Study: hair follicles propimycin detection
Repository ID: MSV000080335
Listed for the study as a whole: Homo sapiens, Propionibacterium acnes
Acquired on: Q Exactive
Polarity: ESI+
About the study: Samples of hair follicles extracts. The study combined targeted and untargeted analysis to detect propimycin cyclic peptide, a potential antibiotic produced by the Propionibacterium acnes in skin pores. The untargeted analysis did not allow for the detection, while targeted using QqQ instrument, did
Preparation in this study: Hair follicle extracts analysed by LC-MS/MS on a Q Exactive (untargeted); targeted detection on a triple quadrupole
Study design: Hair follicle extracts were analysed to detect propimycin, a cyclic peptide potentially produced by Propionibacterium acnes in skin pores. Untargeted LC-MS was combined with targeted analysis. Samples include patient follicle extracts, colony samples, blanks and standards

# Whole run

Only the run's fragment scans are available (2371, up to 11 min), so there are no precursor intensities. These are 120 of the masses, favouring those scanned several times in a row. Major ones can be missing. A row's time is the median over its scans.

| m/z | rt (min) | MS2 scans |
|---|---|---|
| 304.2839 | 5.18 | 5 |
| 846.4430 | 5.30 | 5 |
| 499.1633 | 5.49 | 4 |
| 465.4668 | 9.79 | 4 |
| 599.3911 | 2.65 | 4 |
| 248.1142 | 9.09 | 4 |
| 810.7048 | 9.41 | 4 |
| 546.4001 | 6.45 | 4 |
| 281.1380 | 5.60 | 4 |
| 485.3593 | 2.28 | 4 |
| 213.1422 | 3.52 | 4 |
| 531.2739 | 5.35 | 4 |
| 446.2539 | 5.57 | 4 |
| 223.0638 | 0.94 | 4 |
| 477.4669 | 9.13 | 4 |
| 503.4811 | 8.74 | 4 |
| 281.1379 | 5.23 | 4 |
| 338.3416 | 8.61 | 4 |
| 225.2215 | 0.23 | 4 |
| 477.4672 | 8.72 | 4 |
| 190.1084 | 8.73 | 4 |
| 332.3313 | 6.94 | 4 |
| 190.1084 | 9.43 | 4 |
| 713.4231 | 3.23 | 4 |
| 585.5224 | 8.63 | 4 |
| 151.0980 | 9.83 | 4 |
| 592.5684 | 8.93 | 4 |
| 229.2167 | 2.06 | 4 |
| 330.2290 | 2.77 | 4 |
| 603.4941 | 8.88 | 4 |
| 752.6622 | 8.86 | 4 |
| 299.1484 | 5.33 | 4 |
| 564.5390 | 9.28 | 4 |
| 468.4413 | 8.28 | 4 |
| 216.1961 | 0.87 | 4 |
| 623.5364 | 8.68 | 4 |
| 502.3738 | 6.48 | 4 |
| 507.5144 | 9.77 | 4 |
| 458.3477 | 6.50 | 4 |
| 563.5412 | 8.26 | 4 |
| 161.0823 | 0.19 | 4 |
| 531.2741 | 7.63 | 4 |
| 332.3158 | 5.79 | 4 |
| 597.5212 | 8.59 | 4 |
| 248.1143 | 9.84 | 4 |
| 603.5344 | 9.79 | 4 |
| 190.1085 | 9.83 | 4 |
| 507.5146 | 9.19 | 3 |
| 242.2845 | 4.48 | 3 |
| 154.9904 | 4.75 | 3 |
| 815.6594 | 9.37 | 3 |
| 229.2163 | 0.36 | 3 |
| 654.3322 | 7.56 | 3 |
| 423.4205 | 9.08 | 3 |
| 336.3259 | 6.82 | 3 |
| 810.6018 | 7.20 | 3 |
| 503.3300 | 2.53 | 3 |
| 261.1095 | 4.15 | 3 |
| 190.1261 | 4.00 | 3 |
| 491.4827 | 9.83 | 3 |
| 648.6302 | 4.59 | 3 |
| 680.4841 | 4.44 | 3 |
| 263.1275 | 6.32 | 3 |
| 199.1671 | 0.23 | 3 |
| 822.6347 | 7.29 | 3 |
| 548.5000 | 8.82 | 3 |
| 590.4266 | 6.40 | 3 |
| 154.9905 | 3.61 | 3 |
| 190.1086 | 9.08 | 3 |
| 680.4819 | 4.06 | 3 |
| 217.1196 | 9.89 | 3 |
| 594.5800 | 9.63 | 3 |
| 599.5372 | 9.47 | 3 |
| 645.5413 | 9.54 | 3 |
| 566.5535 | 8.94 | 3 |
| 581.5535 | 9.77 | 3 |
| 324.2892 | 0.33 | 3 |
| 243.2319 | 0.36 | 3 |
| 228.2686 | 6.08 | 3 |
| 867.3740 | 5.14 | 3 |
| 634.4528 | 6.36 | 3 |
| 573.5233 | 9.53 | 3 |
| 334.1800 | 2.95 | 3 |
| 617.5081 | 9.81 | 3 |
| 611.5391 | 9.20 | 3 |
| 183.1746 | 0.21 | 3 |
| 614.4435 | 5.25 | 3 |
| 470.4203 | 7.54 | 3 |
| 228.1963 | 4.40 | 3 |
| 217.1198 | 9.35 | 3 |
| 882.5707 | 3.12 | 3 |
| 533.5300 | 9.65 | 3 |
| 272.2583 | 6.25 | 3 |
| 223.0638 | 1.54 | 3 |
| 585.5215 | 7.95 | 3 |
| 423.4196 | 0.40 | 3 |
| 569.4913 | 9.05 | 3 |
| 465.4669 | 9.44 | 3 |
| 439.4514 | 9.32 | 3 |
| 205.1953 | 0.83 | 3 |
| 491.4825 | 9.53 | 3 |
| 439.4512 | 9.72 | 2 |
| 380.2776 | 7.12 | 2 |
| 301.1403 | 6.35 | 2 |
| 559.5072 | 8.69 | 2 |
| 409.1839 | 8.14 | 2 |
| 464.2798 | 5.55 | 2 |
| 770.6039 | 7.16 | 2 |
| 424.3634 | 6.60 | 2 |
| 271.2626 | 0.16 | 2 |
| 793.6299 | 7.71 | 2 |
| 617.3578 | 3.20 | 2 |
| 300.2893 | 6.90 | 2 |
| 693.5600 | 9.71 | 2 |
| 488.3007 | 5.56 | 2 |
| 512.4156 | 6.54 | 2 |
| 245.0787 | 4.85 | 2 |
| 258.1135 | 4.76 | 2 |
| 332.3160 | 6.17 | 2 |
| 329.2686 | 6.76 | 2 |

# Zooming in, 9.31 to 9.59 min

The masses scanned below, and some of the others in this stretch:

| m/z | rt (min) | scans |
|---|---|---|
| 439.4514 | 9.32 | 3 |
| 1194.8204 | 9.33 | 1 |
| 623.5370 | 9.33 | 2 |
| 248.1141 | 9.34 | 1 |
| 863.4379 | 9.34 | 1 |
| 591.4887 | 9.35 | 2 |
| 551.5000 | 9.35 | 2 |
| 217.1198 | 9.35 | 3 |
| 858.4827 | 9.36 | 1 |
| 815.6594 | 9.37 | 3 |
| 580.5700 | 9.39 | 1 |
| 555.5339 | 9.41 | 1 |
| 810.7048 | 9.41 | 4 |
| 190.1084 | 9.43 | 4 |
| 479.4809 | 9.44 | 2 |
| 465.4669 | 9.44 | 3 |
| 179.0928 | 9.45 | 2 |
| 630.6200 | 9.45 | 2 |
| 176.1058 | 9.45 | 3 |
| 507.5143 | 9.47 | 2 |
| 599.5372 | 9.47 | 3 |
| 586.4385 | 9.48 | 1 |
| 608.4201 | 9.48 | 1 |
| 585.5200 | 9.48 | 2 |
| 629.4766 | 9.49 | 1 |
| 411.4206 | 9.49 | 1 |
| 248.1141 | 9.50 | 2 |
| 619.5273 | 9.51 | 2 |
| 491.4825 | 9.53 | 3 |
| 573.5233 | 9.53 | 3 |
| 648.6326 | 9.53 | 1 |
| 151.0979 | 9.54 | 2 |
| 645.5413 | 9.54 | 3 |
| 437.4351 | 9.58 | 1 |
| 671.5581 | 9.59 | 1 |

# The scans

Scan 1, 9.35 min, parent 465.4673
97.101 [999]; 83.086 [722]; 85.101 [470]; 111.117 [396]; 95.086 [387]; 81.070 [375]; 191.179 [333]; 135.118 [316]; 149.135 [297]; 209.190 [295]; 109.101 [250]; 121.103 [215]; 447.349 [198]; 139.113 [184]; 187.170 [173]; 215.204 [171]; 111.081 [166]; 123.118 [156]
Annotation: By mass alone: 111.117 C8H15+, 109.101 C8H13+, 97.101 C7H13+, 95.086 C7H11+, 85.101 C6H13+, 83.086 C6H11+, 81.070 C6H9+. Candidate ion formulas, none certain: C31H61O2+ 0.34. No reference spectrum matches.

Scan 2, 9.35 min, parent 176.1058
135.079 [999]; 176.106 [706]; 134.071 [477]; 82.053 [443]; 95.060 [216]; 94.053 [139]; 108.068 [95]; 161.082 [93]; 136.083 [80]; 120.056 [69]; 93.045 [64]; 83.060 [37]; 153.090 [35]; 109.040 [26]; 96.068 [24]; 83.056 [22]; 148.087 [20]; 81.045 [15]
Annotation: No formula scored well. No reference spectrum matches.

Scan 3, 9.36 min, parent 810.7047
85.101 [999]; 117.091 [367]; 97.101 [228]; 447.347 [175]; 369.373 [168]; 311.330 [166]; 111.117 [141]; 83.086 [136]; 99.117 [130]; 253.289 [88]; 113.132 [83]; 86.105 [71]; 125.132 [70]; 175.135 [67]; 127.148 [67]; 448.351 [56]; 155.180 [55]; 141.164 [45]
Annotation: C45H96NO10+; most likely C45H92O10 as [M+NH4]+. No structure assigned.
Structure candidates for C45H92O10 [M+NH4]+, most likely first: CCCCCCCCCCCCCCCCCCOCC(C)OCC(C)OCC(C)OCC(C)OCC(C)OCC(C)OCC(C)OCC(C)OCC(C)O (in silico) (15%); CCCCCCCCCCCCCCCCCCOC(C)COC(C)COC(C)COC(C)COC(C)COC(C)COC(C)COC(C)COC(C)CO (8%); other (77%)
Peak formulas, by exact mass: 369.373 = C24H49O2+; 311.330 = C21H43O+; 253.289 = C18H37+; 155.180 = C11H23+; 141.164 = C10H21+; 127.148 = C9H19+; 125.132 = C9H17+; 117.091 = C6H13O2+; 113.132 = C8H17+; 111.117 = C8H15+; 99.117 = C7H15+; 97.101 = C7H13+; 85.101 = C6H13+; 83.086 = C6H11+

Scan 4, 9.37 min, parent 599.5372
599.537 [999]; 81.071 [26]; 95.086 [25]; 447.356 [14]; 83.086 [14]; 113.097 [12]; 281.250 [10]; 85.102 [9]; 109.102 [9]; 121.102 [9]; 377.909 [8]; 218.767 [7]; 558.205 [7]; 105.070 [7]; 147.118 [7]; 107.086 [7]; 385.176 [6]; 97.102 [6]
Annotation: Ion formula probably C38H72NaO3+. This ion alone may not settle the call.
Peak formulas, by exact mass: 599.537 = precursor; 147.118 = C11H15+; 113.097 = C7H13O+; 109.102 = C8H13+; 107.086 = C8H11+; 105.070 = C8H9+; 97.102 = C7H13+; 95.086 = C7H11+; 85.102 = C6H13+; 83.086 = C6H11+; 81.071 = C6H9+

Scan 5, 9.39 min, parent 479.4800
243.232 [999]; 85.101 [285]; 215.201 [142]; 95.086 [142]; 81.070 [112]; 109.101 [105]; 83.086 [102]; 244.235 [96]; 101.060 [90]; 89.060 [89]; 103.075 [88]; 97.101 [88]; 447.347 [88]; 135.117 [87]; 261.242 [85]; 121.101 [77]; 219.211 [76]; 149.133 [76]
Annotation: Ion formula probably C32H63O2+. A better scan would help confirm this.
Structure candidates for C32H62O2 [M+H]+, most likely first: 1-O-hexadecyl (9Z)-hexadecenoate, CCCCCCC=CCCCCCCCC(=O)OCCCCCCCCCCCCCCCC (26%); 13-methylpentadecyl (Z)-hexadec-9-enoate, CCCCCCC=CCCCCCCCC(=O)OCCCCCCCCCCCCC(C)CC (3%); other (71%)
Peak formulas, by exact mass: 243.232 = C15H31O2+; 219.211 = C16H27+; 215.201 = C13H27O2+; 149.133 = C11H17+; 109.101 = C8H13+; 103.075 = C5H11O2+; 101.060 = C5H9O2+; 97.101 = C7H13+; 95.086 = C7H11+; 85.101 = C6H13+; 83.086 = C6H11+; 81.070 = C6H9+

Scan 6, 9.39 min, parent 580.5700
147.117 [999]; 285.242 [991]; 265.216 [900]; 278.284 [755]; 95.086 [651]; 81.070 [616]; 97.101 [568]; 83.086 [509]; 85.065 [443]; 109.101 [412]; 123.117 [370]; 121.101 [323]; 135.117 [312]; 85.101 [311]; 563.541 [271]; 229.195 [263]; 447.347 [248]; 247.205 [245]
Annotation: Candidate ion formulas, none certain: C37H74NO3+ 0.56. Assuming C37H74NO3+: fragment formulas: 563.541 C37H71O3+, 285.242 C17H33O3+, 278.284 C19H36N+, 265.216 C17H29O2+, 247.205 C17H27O+, 229.195 C17H25+, 147.117 C11H15+, 109.101 C8H13+, 97.101 C7H13+, 95.086 C7H11+, 85.101 C6H13+, 85.065 C5H9O+, 83.086 C6H11+, 81.070 C6H9+. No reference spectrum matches.

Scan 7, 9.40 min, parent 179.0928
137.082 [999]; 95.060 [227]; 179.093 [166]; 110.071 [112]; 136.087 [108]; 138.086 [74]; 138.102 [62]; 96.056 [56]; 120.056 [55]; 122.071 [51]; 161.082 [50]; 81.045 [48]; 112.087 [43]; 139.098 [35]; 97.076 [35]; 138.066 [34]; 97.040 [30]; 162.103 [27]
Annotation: C8H11N4O+; most likely C8H10N4O as [M+H]+. No structure assigned.
Peak formulas, by exact mass: 179.093 = precursor; 161.082 = C8H9N4+ (loss of H2O); 137.082 = C6H9N4+ (loss of C2H2O); 136.087 = C7H10N3+ (loss of HNCO); 122.071 = C6H8N3+ (loss of C2H3NO); 120.056 = C6H6N3+ (loss of C2H5NO); 112.087 = C5H10N3+ (loss of C3HNO); 110.071 = C5H8N3+ (loss of C3H3NO); 96.056 = C4H6N3+ (loss of C4H5NO); 95.060 = C5H7N2+ (loss of C3H4N2O); 81.045 = C4H5N2+ (loss of C4H6N2O)

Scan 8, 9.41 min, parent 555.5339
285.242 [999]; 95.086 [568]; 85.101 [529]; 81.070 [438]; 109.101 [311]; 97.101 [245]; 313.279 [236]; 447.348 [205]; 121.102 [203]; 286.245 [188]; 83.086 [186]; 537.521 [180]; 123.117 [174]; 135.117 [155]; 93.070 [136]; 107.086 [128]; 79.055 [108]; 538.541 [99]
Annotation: Ion formula probably C35H71O4+.
Peak formulas, by exact mass: 537.521 = C35H69O3+ (loss of H2O); 285.242 = C17H33O3+; 109.101 = C8H13+; 107.086 = C8H11+; 97.101 = C7H13+; 95.086 = C7H11+; 93.070 = C7H9+; 85.101 = C6H13+; 83.086 = C6H11+; 81.070 = C6H9+; 79.055 = C6H7+

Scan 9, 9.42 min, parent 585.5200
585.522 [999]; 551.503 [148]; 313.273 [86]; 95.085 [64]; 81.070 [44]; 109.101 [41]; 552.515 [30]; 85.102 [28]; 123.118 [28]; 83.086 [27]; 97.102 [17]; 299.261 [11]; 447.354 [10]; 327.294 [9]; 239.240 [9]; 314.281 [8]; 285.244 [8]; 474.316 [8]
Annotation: Ion formula probably C34H69N2O5+. This ion alone may not settle the call.
Peak formulas, by exact mass: 585.522 = precursor; 313.273 = C19H37O3+; 285.244 = C17H33O3+; 109.101 = C8H13+; 97.102 = C7H13+; 95.085 = C7H11+; 85.102 = C6H13+; 83.086 = C6H11+; 81.070 = C6H9+

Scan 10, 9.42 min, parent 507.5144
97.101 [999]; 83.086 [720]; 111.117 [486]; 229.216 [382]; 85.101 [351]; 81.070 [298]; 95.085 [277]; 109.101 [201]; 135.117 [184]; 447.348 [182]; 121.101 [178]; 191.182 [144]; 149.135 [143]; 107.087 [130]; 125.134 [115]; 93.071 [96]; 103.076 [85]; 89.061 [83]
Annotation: C34H67O2+; most likely C34H66O2 as [M+H]+. No structure assigned.
Structure candidates for C34H66O2 [M+H]+, most likely first: CCCCCCCCC=CCCCCCC(=O)OCCCCCCCCCCCCCCCCCC (in silico) (13%); other (87%)
Peak formulas, by exact mass: 229.216 = C14H29O2+; 111.117 = C8H15+; 109.101 = C8H13+; 107.087 = C8H11+; 103.076 = C5H11O2+; 97.101 = C7H13+; 95.085 = C7H11+; 93.071 = C7H9+; 85.101 = C6H13+; 83.086 = C6H11+; 81.070 = C6H9+

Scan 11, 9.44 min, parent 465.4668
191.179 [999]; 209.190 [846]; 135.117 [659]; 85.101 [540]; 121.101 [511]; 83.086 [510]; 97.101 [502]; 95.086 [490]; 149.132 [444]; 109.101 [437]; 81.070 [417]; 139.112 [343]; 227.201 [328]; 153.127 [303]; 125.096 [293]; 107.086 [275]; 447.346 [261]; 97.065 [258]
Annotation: Candidate ion formulas, none certain: C31H61O2+ 0.75. Assuming C31H61O2+: peaks explained: 227.201 C14H27O2+, 209.190 C14H25O+, 191.179 C14H23+, 153.127 C10H17O+, 149.132 C11H17+, 139.112 C9H15O+, 125.096 C8H13O+, 109.101 C8H13+, 107.086 C8H11+, 97.101 C7H13+, 97.065 C6H9O+, 95.086 C7H11+, 85.101 C6H13+, 83.086 C6H11+, 81.070 C6H9+. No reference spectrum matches.

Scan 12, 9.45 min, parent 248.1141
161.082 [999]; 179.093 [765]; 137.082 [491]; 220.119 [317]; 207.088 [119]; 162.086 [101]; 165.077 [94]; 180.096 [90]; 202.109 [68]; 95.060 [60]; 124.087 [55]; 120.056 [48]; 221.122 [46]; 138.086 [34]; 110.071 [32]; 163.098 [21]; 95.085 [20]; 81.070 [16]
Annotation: Ion formula probably C11H14N5O2+.
Peak formulas, by exact mass: 220.119 = C10H14N5O+ (loss of CO); 207.088 = C9H11N4O2+ (loss of C2H3N); 202.109 = C10H12N5+ (loss of CH2O2); 179.093 = C8H11N4O+ (loss of C3H3NO); 165.077 = C7H9N4O+ (loss of C4H5NO); 161.082 = C8H9N4+ (loss of C3H5NO2); 137.082 = C6H9N4+; 124.087 = C6H10N3+; 120.056 = C6H6N3+; 95.060 = C5H7N2+

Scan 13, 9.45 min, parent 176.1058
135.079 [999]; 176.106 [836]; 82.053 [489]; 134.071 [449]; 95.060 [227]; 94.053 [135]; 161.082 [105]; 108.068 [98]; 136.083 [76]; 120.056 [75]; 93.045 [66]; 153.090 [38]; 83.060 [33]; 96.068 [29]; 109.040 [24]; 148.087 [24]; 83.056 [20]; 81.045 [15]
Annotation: No formula scored well. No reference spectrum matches.

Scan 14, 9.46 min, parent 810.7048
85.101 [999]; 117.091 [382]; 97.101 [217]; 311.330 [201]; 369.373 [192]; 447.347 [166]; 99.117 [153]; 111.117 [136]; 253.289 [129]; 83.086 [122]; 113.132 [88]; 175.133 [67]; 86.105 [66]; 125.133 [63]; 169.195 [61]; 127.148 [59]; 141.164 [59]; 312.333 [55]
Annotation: C45H96NO10+; most likely C45H92O10 as [M+NH4]+. No structure assigned.
Structure candidates for C45H92O10 [M+NH4]+, most likely first: CCCCCCCCCCCCCCCCCCOCC(C)OCC(C)OCC(C)OCC(C)OCC(C)OCC(C)OCC(C)OCC(C)OCC(C)O (in silico) (15%); CCCCCCCCCCCCCCCCCCOC(C)COC(C)COC(C)COC(C)COC(C)COC(C)COC(C)COC(C)COC(C)CO (8%); other (77%)
Peak formulas, by exact mass: 369.373 = C24H49O2+; 311.330 = C21H43O+; 253.289 = C18H37+; 175.133 = C9H19O3+; 169.195 = C12H25+; 141.164 = C10H21+; 127.148 = C9H19+; 125.133 = C9H17+; 117.091 = C6H13O2+; 113.132 = C8H17+; 111.117 = C8H15+; 99.117 = C7H15+; 97.101 = C7H13+; 85.101 = C6H13+; 83.086 = C6H11+

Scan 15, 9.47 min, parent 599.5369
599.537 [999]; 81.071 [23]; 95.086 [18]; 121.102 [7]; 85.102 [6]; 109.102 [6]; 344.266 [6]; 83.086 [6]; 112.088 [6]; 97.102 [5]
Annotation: By mass alone: 109.102 C8H13+, 97.102 C7H13+, 95.086 C7H11+, 85.102 C6H13+, 83.086 C6H11+, 81.071 C6H9+. Candidate ion formulas, none certain: C35H71N2O5+ 0.41; C40H71O3+ 0.20. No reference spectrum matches.

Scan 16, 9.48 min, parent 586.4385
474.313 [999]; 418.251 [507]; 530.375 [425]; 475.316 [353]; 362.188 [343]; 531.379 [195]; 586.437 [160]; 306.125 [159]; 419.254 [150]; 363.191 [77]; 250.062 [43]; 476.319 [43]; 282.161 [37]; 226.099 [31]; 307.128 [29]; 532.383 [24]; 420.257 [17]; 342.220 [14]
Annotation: C36H61NO3P+; most likely C36H60NO3P as [M+H]+. No structure assigned. Class: Benzene and substituted derivatives.
Structure candidates for C36H60NO3P [M+H]+, most likely first: CCCCN(CCCC)P(=O)(Oc1ccc(C(C)(C)C)cc1C(C)(C)C)Oc1ccc(C(C)(C)C)cc1C(C)(C)C (in silico) (11%); CC(C)(C)c1cc(C(C)(C)C)c(OP(N)(=O)Oc2c(C(C)(C)C)cc(C(C)(C)C)cc2C(C)(C)C)c(C(C)(C)C)c1 (in silico) (3%); other (86%)
Peak formulas, by exact mass: 586.437 = precursor; 530.375 = C32H53NO3P+ (loss of C4H8); 474.313 = C28H45NO3P+; 418.251 = C24H37NO3P+; 362.188 = C20H29NO3P+; 306.125 = C16H21NO3P+; 250.062 = C12H13NO3P+

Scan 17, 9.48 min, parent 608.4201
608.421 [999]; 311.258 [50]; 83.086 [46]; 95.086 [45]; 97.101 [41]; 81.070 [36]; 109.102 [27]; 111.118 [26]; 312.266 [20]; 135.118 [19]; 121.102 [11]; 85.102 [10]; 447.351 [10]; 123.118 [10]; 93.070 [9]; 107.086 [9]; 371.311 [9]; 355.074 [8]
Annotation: Elutes with scan 16, and together they fit one molecule, C36H60NO3P, as [M+H]+ there and [M+Na]+ here. That would make the ion C36H60NNaO3P+.
Peak formulas, by exact mass: 608.421 = precursor; 312.266 = C20H35NNa+; 107.086 = C8H11+; 97.101 = C7H13+; 95.086 = C7H11+; 93.070 = C7H9+; 85.102 = C6H13+; 83.086 = C6H11+; 81.070 = C6H9+

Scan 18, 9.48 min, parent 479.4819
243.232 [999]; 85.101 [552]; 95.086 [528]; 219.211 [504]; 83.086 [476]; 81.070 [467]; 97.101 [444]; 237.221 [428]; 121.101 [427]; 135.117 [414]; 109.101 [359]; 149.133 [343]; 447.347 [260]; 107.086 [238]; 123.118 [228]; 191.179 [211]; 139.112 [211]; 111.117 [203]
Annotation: C32H63O2+; most likely C32H62O2 as [M+H]+. No structure assigned.
Peak formulas, by exact mass: 243.232 = C15H31O2+; 237.221 = C16H29O+; 219.211 = C16H27+; 191.179 = C14H23+; 149.133 = C11H17+; 139.112 = C9H15O+; 111.117 = C8H15+; 109.101 = C8H13+; 107.086 = C8H11+; 97.101 = C7H13+; 95.086 = C7H11+; 85.101 = C6H13+; 83.086 = C6H11+; 81.070 = C6H9+

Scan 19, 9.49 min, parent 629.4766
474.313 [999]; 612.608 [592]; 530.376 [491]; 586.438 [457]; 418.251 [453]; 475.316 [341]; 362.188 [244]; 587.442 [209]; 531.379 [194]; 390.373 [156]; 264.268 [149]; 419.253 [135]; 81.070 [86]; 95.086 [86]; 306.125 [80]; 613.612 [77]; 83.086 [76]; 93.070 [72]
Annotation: By mass alone: 95.086 C7H11+, 93.070 C7H9+, 83.086 C6H11+, 81.070 C6H9+. No formula scored well. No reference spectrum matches.

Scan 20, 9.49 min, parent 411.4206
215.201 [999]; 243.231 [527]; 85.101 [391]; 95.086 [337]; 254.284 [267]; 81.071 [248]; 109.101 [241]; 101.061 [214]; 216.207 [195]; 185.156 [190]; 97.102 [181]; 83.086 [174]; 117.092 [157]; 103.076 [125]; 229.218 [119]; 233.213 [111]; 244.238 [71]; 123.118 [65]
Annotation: Ion formula probably C27H55O2+.
Structure candidates for C27H54O2 [M+H]+, most likely first: tetradecyl 11-methyldodecanoate, CCCCCCCCCCCCCCOC(=O)CCCCCCCCCC(C)C (6%); 12-methyltridecyl 11-methyldodecanoate, CC(C)CCCCCCCCCCCOC(=O)CCCCCCCCCC(C)C (5%); other (89%)
Peak formulas, by exact mass: 243.231 = C15H31O2+; 215.201 = C13H27O2+; 109.101 = C8H13+; 101.061 = C5H9O2+; 97.102 = C7H13+; 95.086 = C7H11+; 85.101 = C6H13+; 83.086 = C6H11+; 81.071 = C6H9+

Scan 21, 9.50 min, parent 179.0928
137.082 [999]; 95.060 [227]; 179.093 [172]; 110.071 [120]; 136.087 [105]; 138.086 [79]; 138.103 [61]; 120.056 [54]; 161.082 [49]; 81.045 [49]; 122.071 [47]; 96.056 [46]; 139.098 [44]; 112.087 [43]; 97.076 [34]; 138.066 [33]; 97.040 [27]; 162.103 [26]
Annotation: C8H11N4O+; most likely C8H10N4O as [M+H]+. No structure assigned.
Peak formulas, by exact mass: 179.093 = precursor; 161.082 = C8H9N4+ (loss of H2O); 137.082 = C6H9N4+ (loss of C2H2O); 136.087 = C7H10N3+ (loss of HNCO); 122.071 = C6H8N3+ (loss of C2H3NO); 120.056 = C6H6N3+ (loss of C2H5NO); 112.087 = C5H10N3+ (loss of C3HNO); 110.071 = C5H8N3+ (loss of C3H3NO); 96.056 = C4H6N3+ (loss of C4H5NO); 95.060 = C5H7N2+ (loss of C3H4N2O); 81.045 = C4H5N2+ (loss of C4H6N2O)

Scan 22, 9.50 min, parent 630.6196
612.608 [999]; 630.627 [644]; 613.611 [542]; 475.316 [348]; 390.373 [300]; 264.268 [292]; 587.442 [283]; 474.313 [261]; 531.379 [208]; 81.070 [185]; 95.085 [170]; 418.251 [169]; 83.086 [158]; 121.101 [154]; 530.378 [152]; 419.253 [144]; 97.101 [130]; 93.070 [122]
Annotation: Losses from the precursor: H2O to 612.608. By mass alone: 97.101 C7H13+, 95.085 C7H11+, 93.070 C7H9+, 83.086 C6H11+, 81.070 C6H9+. No formula scored well. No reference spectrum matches.

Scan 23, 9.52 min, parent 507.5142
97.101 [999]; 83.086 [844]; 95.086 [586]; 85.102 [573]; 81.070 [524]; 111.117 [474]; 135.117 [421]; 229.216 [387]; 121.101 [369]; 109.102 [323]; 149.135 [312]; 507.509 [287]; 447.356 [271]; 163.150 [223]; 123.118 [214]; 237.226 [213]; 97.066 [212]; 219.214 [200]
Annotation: C34H67O2+; most likely C34H66O2 as [M+H]+. No structure assigned.
Structure candidates for C34H66O2 [M+H]+, most likely first: CCCCCCCCC=CCCCCCC(=O)OCCCCCCCCCCCCCCCCCC (in silico) (13%); other (87%)
Peak formulas, by exact mass: 507.509 = precursor; 229.216 = C14H29O2+; 111.117 = C8H15+; 97.101 = C7H13+; 97.066 = C6H9O+; 95.086 = C7H11+; 85.102 = C6H13+; 83.086 = C6H11+; 81.070 = C6H9+

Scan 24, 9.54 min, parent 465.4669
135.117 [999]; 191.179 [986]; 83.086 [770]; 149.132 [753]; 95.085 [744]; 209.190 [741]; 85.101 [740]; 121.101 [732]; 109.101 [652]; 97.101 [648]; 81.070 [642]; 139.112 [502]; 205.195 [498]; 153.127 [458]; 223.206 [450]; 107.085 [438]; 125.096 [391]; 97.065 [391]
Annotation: Candidate ion formulas, none certain: C31H61O2+ 0.76. Assuming C31H61O2+: peaks explained: 223.206 C15H27O+, 209.190 C14H25O+, 205.195 C15H25+, 191.179 C14H23+, 153.127 C10H17O+, 149.132 C11H17+, 139.112 C9H15O+, 125.096 C8H13O+, 109.101 C8H13+, 107.085 C8H11+, 97.101 C7H13+, 97.065 C6H9O+, 95.085 C7H11+, 85.101 C6H13+, 83.086 C6H11+, 81.070 C6H9+. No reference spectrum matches.

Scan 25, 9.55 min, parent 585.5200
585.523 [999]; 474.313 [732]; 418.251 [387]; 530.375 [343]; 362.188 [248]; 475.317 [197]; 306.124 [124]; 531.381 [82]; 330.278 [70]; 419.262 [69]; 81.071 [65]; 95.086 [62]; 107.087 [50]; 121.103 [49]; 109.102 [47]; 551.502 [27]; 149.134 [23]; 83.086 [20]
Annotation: By mass alone: 107.087 C8H11+, 95.086 C7H11+, 81.071 C6H9+. No formula scored well. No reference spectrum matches.

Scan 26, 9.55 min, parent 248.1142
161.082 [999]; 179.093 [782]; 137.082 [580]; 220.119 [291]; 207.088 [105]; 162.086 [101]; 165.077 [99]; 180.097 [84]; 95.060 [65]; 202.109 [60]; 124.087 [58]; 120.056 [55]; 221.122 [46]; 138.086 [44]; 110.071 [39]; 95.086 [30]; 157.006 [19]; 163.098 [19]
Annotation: Ion formula probably C11H14N5O2+.
Peak formulas, by exact mass: 220.119 = C10H14N5O+ (loss of CO); 207.088 = C9H11N4O2+ (loss of C2H3N); 202.109 = C10H12N5+ (loss of CH2O2); 179.093 = C8H11N4O+ (loss of C3H3NO); 165.077 = C7H9N4O+ (loss of C4H5NO); 161.082 = C8H9N4+ (loss of C3H5NO2); 137.082 = C6H9N4+; 124.087 = C6H10N3+; 120.056 = C6H6N3+; 95.060 = C5H7N2+

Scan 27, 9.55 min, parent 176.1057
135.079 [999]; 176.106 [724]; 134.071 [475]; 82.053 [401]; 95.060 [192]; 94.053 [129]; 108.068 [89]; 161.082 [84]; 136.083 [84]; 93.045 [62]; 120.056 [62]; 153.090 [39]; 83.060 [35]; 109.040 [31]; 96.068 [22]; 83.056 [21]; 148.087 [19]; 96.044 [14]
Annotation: Ion formula probably C11H14NO+. This spectrum alone may not be enough to confirm it.

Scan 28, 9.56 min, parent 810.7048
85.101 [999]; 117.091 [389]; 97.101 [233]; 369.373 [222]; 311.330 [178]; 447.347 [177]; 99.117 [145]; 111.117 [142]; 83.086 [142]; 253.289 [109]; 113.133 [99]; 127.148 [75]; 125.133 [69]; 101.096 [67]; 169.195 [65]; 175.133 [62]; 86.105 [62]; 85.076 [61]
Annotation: C45H96NO10+; most likely C45H92O10 as [M+NH4]+. No structure assigned.
Structure candidates for C45H92O10 [M+NH4]+, most likely first: CCCCCCCCCCCCCCCCCCOCC(C)OCC(C)OCC(C)OCC(C)OCC(C)OCC(C)OCC(C)OCC(C)OCC(C)O (in silico) (15%); CCCCCCCCCCCCCCCCCCOC(C)COC(C)COC(C)COC(C)COC(C)COC(C)COC(C)COC(C)COC(C)CO (8%); other (77%)
Peak formulas, by exact mass: 369.373 = C24H49O2+; 311.330 = C21H43O+; 253.289 = C18H37+; 175.133 = C9H19O3+; 169.195 = C12H25+; 127.148 = C9H19+; 125.133 = C9H17+; 117.091 = C6H13O2+; 113.133 = C8H17+; 111.117 = C8H15+; 101.096 = C6H13O+; 99.117 = C7H15+; 97.101 = C7H13+; 85.101 = C6H13+; 83.086 = C6H11+

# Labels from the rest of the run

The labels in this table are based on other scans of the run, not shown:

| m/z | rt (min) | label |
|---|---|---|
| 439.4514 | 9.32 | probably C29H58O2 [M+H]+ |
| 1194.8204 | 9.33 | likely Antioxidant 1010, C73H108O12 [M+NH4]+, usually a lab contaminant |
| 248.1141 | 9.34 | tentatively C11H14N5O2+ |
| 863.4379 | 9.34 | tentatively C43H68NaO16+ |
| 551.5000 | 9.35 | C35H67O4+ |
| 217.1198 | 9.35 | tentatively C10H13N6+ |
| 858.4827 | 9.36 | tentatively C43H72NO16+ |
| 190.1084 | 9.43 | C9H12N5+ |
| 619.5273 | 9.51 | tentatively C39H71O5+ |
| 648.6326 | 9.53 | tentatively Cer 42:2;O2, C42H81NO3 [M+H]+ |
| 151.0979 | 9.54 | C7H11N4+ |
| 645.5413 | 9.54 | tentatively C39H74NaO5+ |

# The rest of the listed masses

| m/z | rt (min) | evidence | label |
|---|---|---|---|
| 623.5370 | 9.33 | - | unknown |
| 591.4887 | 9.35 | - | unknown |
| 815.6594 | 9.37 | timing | probably [M+Na]+ of the molecule that gives 810.7048 (C45H92O10) |
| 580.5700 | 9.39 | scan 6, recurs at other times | unknown (perhaps background, or a peak's tail) |
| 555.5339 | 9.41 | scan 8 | tentatively C35H71O4+ |
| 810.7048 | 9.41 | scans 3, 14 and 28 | probably C45H92O10 [M+NH4]+ |
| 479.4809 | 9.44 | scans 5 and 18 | probably C32H62O2 [M+H]+ |
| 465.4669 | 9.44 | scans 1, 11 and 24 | unknown |
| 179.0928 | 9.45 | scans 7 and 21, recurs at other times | probably C8H10N4O [M+H]+ (perhaps background, or a peak's tail) |
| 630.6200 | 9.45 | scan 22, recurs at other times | unknown (perhaps background, or a peak's tail) |
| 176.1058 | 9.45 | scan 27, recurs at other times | tentatively C11H14NO+ (perhaps background, or a peak's tail) |
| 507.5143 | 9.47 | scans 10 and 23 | probably C34H66O2 [M+H]+ |
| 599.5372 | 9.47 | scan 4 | tentatively C38H72NaO3+ |
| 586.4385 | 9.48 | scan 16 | probably C36H60NO3P [M+H]+ |
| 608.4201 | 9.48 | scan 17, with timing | probably [M+Na]+ of the molecule that gives 586.4385 (C36H60NO3P) |
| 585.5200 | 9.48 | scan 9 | tentatively C34H69N2O5+ |
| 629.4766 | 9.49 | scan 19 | unknown |
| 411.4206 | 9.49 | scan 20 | tentatively C27H55O2+ |
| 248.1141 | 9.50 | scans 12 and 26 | tentatively C11H14N5O2+ |
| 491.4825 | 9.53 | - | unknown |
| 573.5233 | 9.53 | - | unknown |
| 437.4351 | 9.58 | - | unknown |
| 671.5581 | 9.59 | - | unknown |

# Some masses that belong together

- At 9.41 min, 2 masses probably come from one molecule, C45H92O10: 810.7048 [M+NH4]+ and 815.6594 [M+Na]+.
- At 9.48 min, 2 masses probably come from one molecule, C36H60NO3P: 586.4385 [M+H]+ and 608.4201 [M+Na]+.